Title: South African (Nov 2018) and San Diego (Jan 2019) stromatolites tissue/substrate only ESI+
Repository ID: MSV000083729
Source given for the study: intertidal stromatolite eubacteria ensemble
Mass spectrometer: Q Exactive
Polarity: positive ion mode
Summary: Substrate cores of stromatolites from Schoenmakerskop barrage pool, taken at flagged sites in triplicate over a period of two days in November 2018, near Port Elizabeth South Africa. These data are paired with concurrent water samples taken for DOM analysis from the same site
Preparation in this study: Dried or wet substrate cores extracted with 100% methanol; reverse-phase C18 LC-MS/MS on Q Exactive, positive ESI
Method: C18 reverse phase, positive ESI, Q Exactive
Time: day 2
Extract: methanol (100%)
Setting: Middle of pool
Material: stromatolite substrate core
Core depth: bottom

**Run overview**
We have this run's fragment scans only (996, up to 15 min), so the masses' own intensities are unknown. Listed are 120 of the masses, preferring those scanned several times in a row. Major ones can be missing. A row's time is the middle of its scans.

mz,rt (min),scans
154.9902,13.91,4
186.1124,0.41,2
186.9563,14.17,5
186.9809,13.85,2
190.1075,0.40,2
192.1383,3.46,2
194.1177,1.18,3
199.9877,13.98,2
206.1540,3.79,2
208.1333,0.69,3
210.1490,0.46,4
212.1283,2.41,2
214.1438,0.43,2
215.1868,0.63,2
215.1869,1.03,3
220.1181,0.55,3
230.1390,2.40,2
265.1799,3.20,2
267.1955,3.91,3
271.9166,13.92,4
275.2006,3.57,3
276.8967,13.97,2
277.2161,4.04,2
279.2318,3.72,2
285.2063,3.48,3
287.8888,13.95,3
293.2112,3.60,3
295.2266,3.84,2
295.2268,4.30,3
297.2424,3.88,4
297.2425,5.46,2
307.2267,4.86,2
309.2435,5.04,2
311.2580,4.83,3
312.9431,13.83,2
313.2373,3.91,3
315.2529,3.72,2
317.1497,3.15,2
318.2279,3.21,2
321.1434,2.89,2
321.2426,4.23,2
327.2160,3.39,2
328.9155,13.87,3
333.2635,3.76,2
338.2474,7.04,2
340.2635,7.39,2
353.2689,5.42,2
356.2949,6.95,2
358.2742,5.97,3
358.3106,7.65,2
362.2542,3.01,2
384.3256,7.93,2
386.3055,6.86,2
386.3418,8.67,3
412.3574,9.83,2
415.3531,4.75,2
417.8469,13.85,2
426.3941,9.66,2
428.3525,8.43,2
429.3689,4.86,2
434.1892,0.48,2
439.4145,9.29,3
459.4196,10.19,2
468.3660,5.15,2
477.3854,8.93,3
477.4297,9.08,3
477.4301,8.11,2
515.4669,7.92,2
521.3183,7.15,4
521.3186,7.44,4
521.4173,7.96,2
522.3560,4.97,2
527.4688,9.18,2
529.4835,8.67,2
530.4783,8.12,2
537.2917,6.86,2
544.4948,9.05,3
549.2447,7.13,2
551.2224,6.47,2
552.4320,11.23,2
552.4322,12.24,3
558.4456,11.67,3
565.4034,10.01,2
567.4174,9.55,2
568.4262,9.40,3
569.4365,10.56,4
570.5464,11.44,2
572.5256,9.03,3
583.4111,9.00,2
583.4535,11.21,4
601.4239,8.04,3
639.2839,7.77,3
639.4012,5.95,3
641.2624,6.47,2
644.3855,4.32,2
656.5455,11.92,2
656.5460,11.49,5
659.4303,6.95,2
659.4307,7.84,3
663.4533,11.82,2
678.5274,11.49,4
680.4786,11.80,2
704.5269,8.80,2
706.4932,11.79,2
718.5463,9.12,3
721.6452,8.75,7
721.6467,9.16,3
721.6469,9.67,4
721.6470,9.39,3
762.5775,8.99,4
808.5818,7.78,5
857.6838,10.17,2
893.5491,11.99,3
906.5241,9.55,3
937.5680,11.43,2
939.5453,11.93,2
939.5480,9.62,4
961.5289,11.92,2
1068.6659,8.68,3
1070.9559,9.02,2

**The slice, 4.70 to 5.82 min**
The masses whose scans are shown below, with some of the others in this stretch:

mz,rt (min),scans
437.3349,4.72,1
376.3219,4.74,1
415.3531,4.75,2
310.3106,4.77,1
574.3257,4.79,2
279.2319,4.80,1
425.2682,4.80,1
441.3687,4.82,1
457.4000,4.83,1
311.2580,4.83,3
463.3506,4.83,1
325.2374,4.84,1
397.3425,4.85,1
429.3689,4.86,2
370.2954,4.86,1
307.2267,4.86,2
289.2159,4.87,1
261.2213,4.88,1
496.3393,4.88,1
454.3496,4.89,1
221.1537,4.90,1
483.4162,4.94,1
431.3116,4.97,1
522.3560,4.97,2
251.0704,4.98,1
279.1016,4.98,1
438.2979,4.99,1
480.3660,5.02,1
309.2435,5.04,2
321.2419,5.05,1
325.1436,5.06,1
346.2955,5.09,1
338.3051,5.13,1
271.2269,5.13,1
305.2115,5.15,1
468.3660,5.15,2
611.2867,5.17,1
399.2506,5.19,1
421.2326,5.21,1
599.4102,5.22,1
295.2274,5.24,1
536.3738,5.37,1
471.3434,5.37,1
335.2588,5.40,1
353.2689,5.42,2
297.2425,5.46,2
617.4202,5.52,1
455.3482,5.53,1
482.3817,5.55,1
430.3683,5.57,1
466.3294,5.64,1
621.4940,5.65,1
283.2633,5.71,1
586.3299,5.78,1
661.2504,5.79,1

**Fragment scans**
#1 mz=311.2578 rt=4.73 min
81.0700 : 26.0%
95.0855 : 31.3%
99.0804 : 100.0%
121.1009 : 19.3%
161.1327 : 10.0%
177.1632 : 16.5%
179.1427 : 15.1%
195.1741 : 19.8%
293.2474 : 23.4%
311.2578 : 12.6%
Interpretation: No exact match. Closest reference: FA 18:2;O ([M+H]+ 297.2424), shifted by +14.0157 (+CH2). That gives C19H34O3 ([M+H]+). The scaffold is a hypothesis.
Peaks: 311.2578 C19H35O3+ (precursor); 293.2474 C19H33O2+; 195.1741 C13H23O+; 179.1427 C12H19O+; 177.1632 C13H21+; 161.1327 C12H17+; 121.1009 C9H13+; 99.0804 C6H11O+; 95.0855 C7H11+

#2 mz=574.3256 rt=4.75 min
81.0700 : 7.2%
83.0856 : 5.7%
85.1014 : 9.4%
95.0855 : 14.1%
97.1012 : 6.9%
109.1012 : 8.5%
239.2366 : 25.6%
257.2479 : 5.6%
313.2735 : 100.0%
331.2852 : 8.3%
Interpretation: A weak lead: SQMG 16:0, C25H48O11S, [M+NH4]+.
Peaks: 331.2852 C19H39O4+; 313.2735 C19H37O3+; 257.2479 C16H33O2+; 239.2366 C16H31O+; 109.1012 C8H13+; 97.1012 C7H13+; 95.0855 C7H11+; 85.1014 C6H13+; 83.0856 C6H11+; 81.0700 C6H9+

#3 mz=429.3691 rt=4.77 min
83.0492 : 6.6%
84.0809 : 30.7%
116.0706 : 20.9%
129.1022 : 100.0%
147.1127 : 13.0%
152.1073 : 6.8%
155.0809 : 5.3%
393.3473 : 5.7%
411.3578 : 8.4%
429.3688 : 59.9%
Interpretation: Level 3: related to the [M+H]+ ion of 3-hydroxytetradecanoyl lysine, CCCCCCCCCCCC(O)CC(=O)NC(CCCCN)C(=O)O, with +C4H8 (+56.0626 Da). That gives C24H48N2O4 ([M+H]+). The scaffold is a hypothesis.
Peaks: 429.3688 C24H49N2O4+ (precursor); 411.3578 C24H47N2O3+; 393.3473 C24H45N2O2+; 155.0809 C7H11N2O2+; 147.1127 C6H15N2O2+; 129.1022 C6H13N2O+; 84.0809 C5H10N+

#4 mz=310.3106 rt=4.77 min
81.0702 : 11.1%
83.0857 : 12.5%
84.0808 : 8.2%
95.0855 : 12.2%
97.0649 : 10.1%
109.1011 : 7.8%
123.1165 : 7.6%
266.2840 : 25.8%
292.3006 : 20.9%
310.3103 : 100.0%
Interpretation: Ion formula C20H40NO+; adduct and structure open.
Peaks: 310.3103 C20H40NO+ (precursor); 292.3006 C20H38N+; 266.2840 C18H36N+; 123.1165 C9H15+; 109.1011 C8H13+; 97.0649 C6H9O+; 95.0855 C7H11+; 84.0808 C5H10N+; 83.0857 C6H11+; 81.0702 C6H9+

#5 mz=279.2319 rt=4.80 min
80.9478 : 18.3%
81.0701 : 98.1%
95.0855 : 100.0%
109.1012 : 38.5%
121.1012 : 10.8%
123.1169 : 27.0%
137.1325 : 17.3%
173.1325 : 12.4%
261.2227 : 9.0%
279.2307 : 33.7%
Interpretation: [M+H]+ of FA 18:3, C18H30O2; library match, given at the level the spectrum supports. The chain is known only by its carbons and double bonds.
Peaks: 279.2307 C18H31O2+ (precursor); 137.1325 C10H17+; 123.1169 C9H15+; 121.1012 C9H13+; 109.1012 C8H13+; 95.0855 C7H11+; 81.0701 C6H9+

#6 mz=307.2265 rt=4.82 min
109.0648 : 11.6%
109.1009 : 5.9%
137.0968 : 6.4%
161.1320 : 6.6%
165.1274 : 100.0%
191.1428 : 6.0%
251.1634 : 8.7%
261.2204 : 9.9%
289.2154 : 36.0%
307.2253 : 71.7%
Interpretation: Ion formula C19H31O3+; adduct and structure open.
Peaks: 307.2253 C19H31O3+ (precursor); 289.2154 C19H29O2+; 261.2204 C18H29O+; 251.1634 C15H23O3+; 191.1428 C13H19O+; 165.1274 C11H17O+; 161.1320 C12H17+; 137.0968 C9H13O+; 109.1009 C8H13+; 109.0648 C7H9O+

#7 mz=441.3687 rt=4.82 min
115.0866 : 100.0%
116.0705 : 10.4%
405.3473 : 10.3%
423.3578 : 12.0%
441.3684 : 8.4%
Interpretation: Ion C25H49N2O4+, likely [M+H]+ of C25H48N2O4; structure open.
Peaks: 441.3684 C25H49N2O4+ (precursor); 423.3578 C25H47N2O3+; 405.3473 C25H45N2O2+; 116.0705 C5H10NO2+; 115.0866 C5H11N2O+

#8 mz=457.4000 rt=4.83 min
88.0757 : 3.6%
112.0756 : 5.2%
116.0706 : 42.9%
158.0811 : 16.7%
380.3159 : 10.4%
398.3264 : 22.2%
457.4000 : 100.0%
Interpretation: Ion formula C26H53N2O4+; adduct and structure open.
Peaks: 457.4000 C26H53N2O4+ (precursor); 398.3264 C23H44NO4+; 380.3159 C23H42NO3+; 158.0811 C7H12NO3+; 116.0706 C5H10NO2+; 112.0756 C6H10NO+; 88.0757 C4H10NO+

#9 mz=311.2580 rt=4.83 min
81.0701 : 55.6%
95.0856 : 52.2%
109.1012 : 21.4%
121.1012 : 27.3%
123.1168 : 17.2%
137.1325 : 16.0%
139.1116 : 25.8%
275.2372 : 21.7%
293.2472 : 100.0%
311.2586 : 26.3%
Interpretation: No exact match. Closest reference: FA 20:2 ([M+H]+ 309.2788), shifted by +1.9793 (+O -CH2). Formula C19H34O3, [M+H]+. Treat the relationship as a lead only.
Peaks: 311.2586 C19H35O3+ (precursor); 293.2472 C19H33O2+; 275.2372 C19H31O+; 139.1116 C9H15O+; 137.1325 C10H17+; 123.1168 C9H15+; 121.1012 C9H13+; 109.1012 C8H13+; 95.0856 C7H11+; 81.0701 C6H9+

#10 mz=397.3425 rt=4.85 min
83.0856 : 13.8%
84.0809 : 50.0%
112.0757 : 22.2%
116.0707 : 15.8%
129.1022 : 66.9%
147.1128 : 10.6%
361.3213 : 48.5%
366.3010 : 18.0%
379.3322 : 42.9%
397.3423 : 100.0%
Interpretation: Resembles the [M+H]+ spectrum of FA 17:1 amide of ornithine (m/z 383.3268); the precursor differs by +CH2. So [M+H]+ of C23H44N2O3. Likely change: one more CH2 (methylated form or homolog). Treat the relationship as a lead only.
Peaks: 397.3423 C23H45N2O3+ (precursor); 379.3322 C23H43N2O2+; 366.3010 C22H40NO3+; 361.3213 C23H41N2O+; 147.1128 C6H15N2O2+; 129.1022 C6H13N2O+; 116.0707 C5H10NO2+; 112.0757 C6H10NO+; 84.0809 C5H10N+; 83.0856 C6H11+

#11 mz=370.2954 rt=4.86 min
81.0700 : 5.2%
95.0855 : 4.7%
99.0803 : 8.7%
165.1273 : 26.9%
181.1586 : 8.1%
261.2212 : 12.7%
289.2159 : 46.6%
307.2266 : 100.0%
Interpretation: Ion formula C21H40NO4+; adduct and structure open.
Peaks: 307.2266 C19H31O3+; 289.2159 C19H29O2+; 261.2212 C18H29O+; 181.1586 C12H21O+; 165.1273 C11H17O+; 99.0803 C6H11O+; 95.0855 C7H11+; 81.0700 C6H9+

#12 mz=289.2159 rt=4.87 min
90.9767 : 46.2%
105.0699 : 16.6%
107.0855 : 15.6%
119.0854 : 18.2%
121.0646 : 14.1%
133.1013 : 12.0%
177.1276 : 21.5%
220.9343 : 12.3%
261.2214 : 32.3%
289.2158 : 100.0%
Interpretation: Ion formula C19H29O2+; adduct and structure open.
Peaks: 289.2158 C19H29O2+ (precursor); 261.2214 C18H29O+; 177.1276 C12H17O+; 133.1013 C10H13+; 121.0646 C8H9O+; 119.0854 C9H11+; 107.0855 C8H11+; 105.0699 C8H9+

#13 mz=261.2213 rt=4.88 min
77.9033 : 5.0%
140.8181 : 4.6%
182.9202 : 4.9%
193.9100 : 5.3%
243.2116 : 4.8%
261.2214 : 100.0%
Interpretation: Ion formula C18H29O+; adduct and structure open. A better scan would help confirm this.

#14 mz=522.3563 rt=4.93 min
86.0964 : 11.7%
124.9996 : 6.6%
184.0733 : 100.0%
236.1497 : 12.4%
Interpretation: Ion formula C26H53NO7P+; adduct and structure open.
Peaks: 184.0733 C5H15NO4P+; 124.9996 C2H6O4P+; 86.0964 C5H12N+

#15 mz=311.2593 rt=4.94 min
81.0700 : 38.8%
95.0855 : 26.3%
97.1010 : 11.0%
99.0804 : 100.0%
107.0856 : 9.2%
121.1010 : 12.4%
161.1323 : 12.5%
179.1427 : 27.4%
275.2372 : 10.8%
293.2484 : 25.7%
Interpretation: Ion formula C19H35O3+; adduct and structure open.
Peaks: 293.2484 C19H33O2+; 275.2372 C19H31O+; 179.1427 C12H19O+; 161.1323 C12H17+; 121.1010 C9H13+; 107.0856 C8H11+; 99.0804 C6H11O+; 97.1010 C7H13+; 95.0855 C7H11+; 81.0700 C6H9+

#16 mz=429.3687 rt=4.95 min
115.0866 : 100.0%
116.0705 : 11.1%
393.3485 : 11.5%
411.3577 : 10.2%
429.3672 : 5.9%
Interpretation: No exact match. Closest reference: Ornithine-C19:0, CCCCCCCCCCCCCCCCCCC(=O)NC(CCCN)C(=O)O ([M+H]+ 413.3738), shifted by +15.9949 (+O). Formula C24H48N2O4, [M+H]+. Reads as an extra oxygen (hydroxylated or oxidized form). The formula is firmer than the structure.
Peaks: 429.3672 C24H49N2O4+ (precursor); 411.3577 C24H47N2O3+; 393.3485 C24H45N2O2+; 116.0705 C5H10NO2+; 115.0866 C5H11N2O+

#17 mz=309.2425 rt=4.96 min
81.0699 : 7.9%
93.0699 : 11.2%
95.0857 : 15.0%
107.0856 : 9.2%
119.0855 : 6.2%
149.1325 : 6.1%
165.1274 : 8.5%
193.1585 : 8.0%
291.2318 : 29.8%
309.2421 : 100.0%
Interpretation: Ion C19H33O3+, likely [M+H]+ of C19H32O3; structure open.
Peaks: 309.2421 C19H33O3+ (precursor); 291.2318 C19H31O2+; 193.1585 C13H21O+; 165.1274 C11H17O+; 149.1325 C11H17+; 119.0855 C9H11+; 107.0856 C8H11+; 95.0857 C7H11+; 93.0699 C7H9+; 81.0699 C6H9+

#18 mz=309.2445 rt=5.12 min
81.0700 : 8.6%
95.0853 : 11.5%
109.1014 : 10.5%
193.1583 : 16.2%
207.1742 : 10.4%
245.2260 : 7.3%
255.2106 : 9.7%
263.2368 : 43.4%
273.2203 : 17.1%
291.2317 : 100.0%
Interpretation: Low-mass fragments fit 109.1014 C8H13+, 95.0853 C7H11+, 81.0700 C6H9+.

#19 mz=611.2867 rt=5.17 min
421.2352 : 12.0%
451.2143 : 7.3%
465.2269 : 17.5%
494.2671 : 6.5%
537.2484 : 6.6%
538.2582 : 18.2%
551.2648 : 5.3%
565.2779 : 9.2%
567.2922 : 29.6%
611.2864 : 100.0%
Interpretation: Ion C35H39N4O6+, likely [M+H]+ of C35H38N4O6; structure open.
Peaks: 611.2864 C35H39N4O6+ (precursor); 551.2648 C33H35N4O4+; 538.2582 C34H36NO5+; 537.2484 C32H33N4O4+; 421.2352 C25H31N3O3+•
Structure candidates for C35H38N4O6 [M+H]+, most likely first: 6% CCC1=C(C)C2=NC1=CC1=NC(=C(CC(=O)OC)C3=NC(=CC4=NC(=C2)C(CC)=C4C)C(C)C3CCC(=O)O)C(C(=O)O)=C1C (in silico); 6% CCC1c2cc3[nH]c4c(c3C)C(=O)C(C(=O)O)c4c3nc(cc4[nH]c(cc(n2)C1C)c(C(C)=O)c4C)C(C)C3CCC(=O)OC; 88% other

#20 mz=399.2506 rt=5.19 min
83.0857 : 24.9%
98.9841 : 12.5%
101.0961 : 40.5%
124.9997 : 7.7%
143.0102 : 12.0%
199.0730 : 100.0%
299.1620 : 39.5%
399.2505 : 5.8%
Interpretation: C18H39O7P, seen as [M+H]+. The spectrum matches Tri(butoxyethyl)phosphate, CCCCOCCOP(=O)(OCCOCCCC)OCCOCCCC (MSI level 2).
Peaks: 399.2505 C18H40O7P+ (precursor); 299.1620 C12H28O6P+ (*OP(=O)(OCCOCCCC)OCCOCCCC); 199.0730 C6H16O5P+; 143.0102 C2H8O5P+; 124.9997 C2H6O4P+; 101.0961 C6H13O+ (*CCOCCCC); 98.9841 H4O4P+; 83.0857 C6H11+

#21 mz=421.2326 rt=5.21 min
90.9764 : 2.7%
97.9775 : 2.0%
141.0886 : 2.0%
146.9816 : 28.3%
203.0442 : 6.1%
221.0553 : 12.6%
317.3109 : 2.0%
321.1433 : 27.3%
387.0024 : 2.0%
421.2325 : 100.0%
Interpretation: Elutes with scan 20, and the two masses fit one molecule, C18H39O7P, as [M+H]+ there and [M+Na]+ here. The ion is then C18H39NaO7P+.
Peaks: 421.2325 C18H39NaO7P+ (precursor); 321.1433 C12H27NaO6P+; 221.0553 C6H15NaO5P+; 203.0442 C6H13NaO4P+; 146.9816 C2H5NaO4P+; 141.0886 C6H14NaO2+

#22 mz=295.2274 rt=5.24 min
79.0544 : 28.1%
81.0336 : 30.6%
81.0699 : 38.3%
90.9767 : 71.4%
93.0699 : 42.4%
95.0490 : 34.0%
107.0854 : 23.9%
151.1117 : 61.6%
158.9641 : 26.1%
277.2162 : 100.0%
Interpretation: Ion formula C18H31O3+; adduct and structure open.
Peaks: 277.2162 C18H29O2+; 151.1117 C10H15O+; 107.0854 C8H11+; 95.0490 C6H7O+; 93.0699 C7H9+; 81.0699 C6H9+; 81.0336 C5H5O+; 79.0544 C6H7+

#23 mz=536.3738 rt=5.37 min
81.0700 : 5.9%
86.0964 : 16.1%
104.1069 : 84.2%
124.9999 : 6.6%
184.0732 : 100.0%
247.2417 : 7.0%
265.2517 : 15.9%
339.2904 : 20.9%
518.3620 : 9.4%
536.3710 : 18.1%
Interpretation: Level 4: C34H50NO4+.
Peaks: 536.3710 C34H50NO4+ (precursor); 518.3620 C34H48NO3+; 339.2904 C21H39O3+; 265.2517 C18H33O+; 247.2417 C18H31+; 104.1069 C5H14NO+; 86.0964 C5H12N+; 81.0700 C6H9+

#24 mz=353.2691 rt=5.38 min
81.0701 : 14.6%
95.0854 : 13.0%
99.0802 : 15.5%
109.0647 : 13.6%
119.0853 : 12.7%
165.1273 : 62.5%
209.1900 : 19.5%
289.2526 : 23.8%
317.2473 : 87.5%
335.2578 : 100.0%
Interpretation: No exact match. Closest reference: FA 18:2;O ([M+H]+ 297.2424), shifted by +56.0262 (+C3H4O). That gives C21H36O4 ([M+H]+). The scaffold is a hypothesis.
Peaks: 335.2578 C21H35O3+; 317.2473 C21H33O2+; 289.2526 C20H33O+; 165.1273 C11H17O+; 119.0853 C9H11+; 99.0802 C6H11O+; 95.0854 C7H11+; 81.0701 C6H9+

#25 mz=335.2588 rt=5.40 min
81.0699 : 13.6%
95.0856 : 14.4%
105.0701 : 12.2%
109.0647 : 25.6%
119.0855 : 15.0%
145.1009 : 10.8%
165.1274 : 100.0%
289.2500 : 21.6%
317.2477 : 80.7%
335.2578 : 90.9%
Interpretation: Elutes with scan 24, and together they fit one molecule, C21H36O4, as [M+H]+ there and [M+H-H2O]+ here. So this ion is probably C21H35O3+.
Peaks: 335.2578 C21H35O3+ (precursor); 317.2477 C21H33O2+; 165.1274 C11H17O+; 145.1009 C11H13+; 119.0855 C9H11+; 109.0647 C7H9O+; 105.0701 C8H9+; 95.0856 C7H11+; 81.0699 C6H9+

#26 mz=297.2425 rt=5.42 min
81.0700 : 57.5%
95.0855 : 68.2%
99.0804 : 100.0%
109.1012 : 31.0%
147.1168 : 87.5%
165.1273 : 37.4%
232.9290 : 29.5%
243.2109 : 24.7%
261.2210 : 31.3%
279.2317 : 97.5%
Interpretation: Ion formula C18H33O3+; adduct and structure open.
Peaks: 279.2317 C18H31O2+; 261.2210 C18H29O+; 243.2109 C18H27+; 165.1273 C11H17O+; 147.1168 C11H15+; 109.1012 C8H13+; 99.0804 C6H11O+; 95.0855 C7H11+; 81.0700 C6H9+

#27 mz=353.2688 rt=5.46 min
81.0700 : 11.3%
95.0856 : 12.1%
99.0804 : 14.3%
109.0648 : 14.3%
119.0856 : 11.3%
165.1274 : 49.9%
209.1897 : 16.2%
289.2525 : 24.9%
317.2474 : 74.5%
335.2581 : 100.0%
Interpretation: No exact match. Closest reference: FA 18:2;O ([M+H]+ 297.2424), shifted by +56.0262 (+C3H4O). Likely C21H36O4, observed as [M+H]+. The link is tentative.
Peaks: 335.2581 C21H35O3+; 317.2474 C21H33O2+; 289.2525 C20H33O+; 165.1274 C11H17O+; 119.0856 C9H11+; 99.0804 C6H11O+; 95.0856 C7H11+; 81.0700 C6H9+

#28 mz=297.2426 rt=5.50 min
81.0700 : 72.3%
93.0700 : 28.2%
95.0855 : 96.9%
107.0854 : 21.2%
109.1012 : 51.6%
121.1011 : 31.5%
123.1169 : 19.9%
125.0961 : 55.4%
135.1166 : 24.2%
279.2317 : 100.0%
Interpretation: Ion formula C18H33O3+; adduct and structure open.
Peaks: 279.2317 C18H31O2+; 135.1166 C10H15+; 125.0961 C8H13O+; 123.1169 C9H15+; 121.1011 C9H13+; 109.1012 C8H13+; 107.0854 C8H11+; 95.0855 C7H11+; 93.0700 C7H9+; 81.0700 C6H9+

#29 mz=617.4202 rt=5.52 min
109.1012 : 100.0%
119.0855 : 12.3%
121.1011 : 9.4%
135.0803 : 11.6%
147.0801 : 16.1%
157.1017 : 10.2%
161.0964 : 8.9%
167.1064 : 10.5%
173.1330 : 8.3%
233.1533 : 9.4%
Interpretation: Ion C40H57O5+, likely [M+H]+ of C40H56O5; structure open. Likely class: Prenol lipids.
Peaks: 233.1533 C15H21O2+; 173.1330 C13H17+; 167.1064 C10H15O2+; 161.0964 C11H13O+; 157.1017 C12H13+; 147.0801 C10H11O+; 135.0803 C9H11O+; 121.1011 C9H13+; 119.0855 C9H11+; 109.1012 C8H13+
Structure candidates for C40H56O5 [M+H]+, most likely first: 44% Fucoxanthinol, CC(C=C=C1C(C)(C)CC(O)CC1(C)O)=CC=CC(C)=CC=CC=C(C)C=CC=C(C)C(=O)CC12OC1(C)CC(O)CC2(C)C; 5% Allenicmytiloxanthin, CC(C=C=C1C(C)(C)CC(O)CC1(C)O)=CC=CC(C)=CC=CC=C(C)C=CC=C(C)C(O)=CC(=O)C1(C)CC(O)CC1(C)C; 5% CC(C=CC=C(C)C=CC12OC1(C)CC(O)CC2(C)C)=CC=CC=C(C)C=CC=C(C=C=C1C(C)(C)CC(O)CC1(C)O)CO; 46% other

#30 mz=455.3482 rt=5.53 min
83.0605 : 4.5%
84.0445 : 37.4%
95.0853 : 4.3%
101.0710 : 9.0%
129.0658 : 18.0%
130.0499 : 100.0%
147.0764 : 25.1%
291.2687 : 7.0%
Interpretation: Ion C25H47N2O5+, likely [M+H]+ of C25H46N2O5; structure open.
Peaks: 291.2687 C20H35O+; 147.0764 C5H11N2O3+; 130.0499 C5H8NO3+; 129.0658 C5H9N2O2+; 101.0710 C4H9N2O+; 95.0853 C7H11+; 84.0445 C4H6NO+; 83.0605 C4H7N2+

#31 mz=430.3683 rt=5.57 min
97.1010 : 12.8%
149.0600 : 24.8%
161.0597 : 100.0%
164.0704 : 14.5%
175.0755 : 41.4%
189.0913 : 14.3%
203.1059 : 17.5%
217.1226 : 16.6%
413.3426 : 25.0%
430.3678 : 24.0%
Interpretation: Ion formula C28H48NO2+; adduct and structure open.
Peaks: 430.3678 C28H48NO2+ (precursor); 413.3426 C28H45O2+; 217.1226 C14H17O2+; 203.1059 C13H15O2+; 189.0913 C12H13O2+; 175.0755 C11H11O2+; 164.0704 C9H10NO2+; 161.0597 C10H9O2+; 149.0600 C9H9O2+; 97.1010 C7H13+

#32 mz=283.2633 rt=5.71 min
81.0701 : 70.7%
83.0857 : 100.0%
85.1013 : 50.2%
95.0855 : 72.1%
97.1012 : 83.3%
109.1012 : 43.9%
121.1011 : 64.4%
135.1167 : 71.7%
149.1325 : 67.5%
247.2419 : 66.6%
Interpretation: Ion formula C18H35O2+; adduct and structure open.
Peaks: 247.2419 C18H31+; 149.1325 C11H17+; 135.1167 C10H15+; 121.1011 C9H13+; 109.1012 C8H13+; 97.1012 C7H13+; 95.0855 C7H11+; 85.1013 C6H13+; 83.0857 C6H11+; 81.0701 C6H9+

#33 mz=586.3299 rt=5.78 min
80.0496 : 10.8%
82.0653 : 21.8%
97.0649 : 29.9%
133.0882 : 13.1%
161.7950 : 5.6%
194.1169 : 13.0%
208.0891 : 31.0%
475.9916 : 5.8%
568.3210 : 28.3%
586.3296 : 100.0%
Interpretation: Best formula C33H40FN7O2 as [M+H]+; not identified further.
Peaks: 586.3296 C33H41FN7O2+ (precursor); 568.3210 C33H39FN7O+; 97.0649 C6H9O+; 82.0653 C5H8N+

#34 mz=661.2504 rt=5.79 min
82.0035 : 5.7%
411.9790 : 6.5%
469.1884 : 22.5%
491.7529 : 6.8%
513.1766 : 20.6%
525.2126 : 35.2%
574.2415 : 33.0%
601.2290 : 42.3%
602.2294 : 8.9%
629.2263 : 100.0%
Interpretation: Tentative composition C34H37N4O10+.
Peaks: 629.2263 C33H33N4O9+; 601.2290 C32H33N4O8+

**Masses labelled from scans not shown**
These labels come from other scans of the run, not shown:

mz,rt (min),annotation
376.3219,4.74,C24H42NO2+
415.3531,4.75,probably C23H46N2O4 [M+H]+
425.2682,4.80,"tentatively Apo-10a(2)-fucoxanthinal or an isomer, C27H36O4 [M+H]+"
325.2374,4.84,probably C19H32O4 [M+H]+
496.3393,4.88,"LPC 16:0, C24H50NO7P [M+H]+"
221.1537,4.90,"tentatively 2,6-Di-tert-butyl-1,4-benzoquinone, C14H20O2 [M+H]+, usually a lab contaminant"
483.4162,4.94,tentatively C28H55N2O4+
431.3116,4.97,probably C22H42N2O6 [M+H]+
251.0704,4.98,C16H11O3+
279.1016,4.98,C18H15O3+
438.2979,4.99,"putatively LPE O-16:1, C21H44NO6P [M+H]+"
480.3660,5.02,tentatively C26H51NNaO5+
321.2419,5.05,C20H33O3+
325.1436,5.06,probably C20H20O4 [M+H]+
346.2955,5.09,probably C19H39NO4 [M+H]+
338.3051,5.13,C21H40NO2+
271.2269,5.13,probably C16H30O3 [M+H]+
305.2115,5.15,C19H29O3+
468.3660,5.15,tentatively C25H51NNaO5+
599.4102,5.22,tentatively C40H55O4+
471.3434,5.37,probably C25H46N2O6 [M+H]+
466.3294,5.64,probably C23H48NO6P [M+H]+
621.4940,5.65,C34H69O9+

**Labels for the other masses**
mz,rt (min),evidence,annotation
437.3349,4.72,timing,probably [M+Na]+ of the molecule that gives 415.3531 (C23H46N2O4)
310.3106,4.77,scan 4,C20H40NO+
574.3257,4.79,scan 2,"tentatively SQMG 16:0, C25H48O11S [M+NH4]+"
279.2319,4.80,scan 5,"putatively FA 18:3, C18H30O2 [M+H]+"
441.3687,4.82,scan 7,probably C25H48N2O4 [M+H]+
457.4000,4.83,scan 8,C26H53N2O4+
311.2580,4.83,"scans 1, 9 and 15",probably C19H34O3 [M+H]+
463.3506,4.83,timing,probably [M+Na]+ of the molecule that gives 441.3687 (C25H48N2O4)
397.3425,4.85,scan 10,probably C23H44N2O3 [M+H]+
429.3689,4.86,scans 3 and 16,probably C24H48N2O4 [M+H]+
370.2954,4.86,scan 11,C21H40NO4+
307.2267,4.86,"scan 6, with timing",probably [M+H-H2O]+ of the molecule that gives 325.2374 (C19H32O4)
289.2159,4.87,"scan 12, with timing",probably [M+H-2H2O]+ of the molecule that gives 325.2374 (C19H32O4)
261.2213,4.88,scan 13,probably C18H29O+
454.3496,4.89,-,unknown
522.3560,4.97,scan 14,C26H53NO7P+
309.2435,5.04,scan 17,probably C19H32O3 [M+H]+
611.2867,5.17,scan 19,probably C35H38N4O6 [M+H]+
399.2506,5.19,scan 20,"putatively Tri(butoxyethyl)phosphate, C18H39O7P [M+H]+, usually a lab contaminant"
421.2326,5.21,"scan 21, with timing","probably [M+Na]+ of the molecule that gives 399.2506 (putatively Tri(butoxyethyl)phosphate), usually a lab contaminant"
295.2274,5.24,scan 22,C18H31O3+
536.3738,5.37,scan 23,C34H50NO4+
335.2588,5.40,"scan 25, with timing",probably [M+H-H2O]+ of the molecule that gives 353.2689 (C21H36O4)
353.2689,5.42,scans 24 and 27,probably C21H36O4 [M+H]+
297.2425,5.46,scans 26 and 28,C18H33O3+
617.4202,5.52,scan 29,probably C40H56O5 [M+H]+
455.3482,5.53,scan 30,probably C25H46N2O5 [M+H]+
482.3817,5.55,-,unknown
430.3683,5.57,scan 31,C28H48NO2+
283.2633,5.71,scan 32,C18H35O2+
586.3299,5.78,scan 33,probably C33H40FN7O2 [M+H]+
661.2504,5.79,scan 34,tentatively C34H37N4O10+

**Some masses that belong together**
- At 4.75 min, 2 masses probably come from one molecule, C23H46N2O4: 415.3531 [M+H]+ and 437.3349 [M+Na]+.
- At 4.82 min, 2 masses probably come from one molecule, C25H48N2O4: 441.3687 [M+H]+ and 463.3506 [M+Na]+.
- At 4.84 min, 3 masses probably come from one molecule, C19H32O4: 325.2374 [M+H]+, 307.2267 [M+H-H2O]+ and 289.2159 [M+H-2H2O]+.
- At 5.19 min, 2 masses probably come from one molecule, putatively Tri(butoxyethyl)phosphate (C18H39O7P), usually a lab contaminant: 399.2506 [M+H]+ and 421.2326 [M+Na]+.
- At 5.42 min, 2 masses probably come from one molecule, C21H36O4: 353.2689 [M+H]+ and 335.2588 [M+H-H2O]+.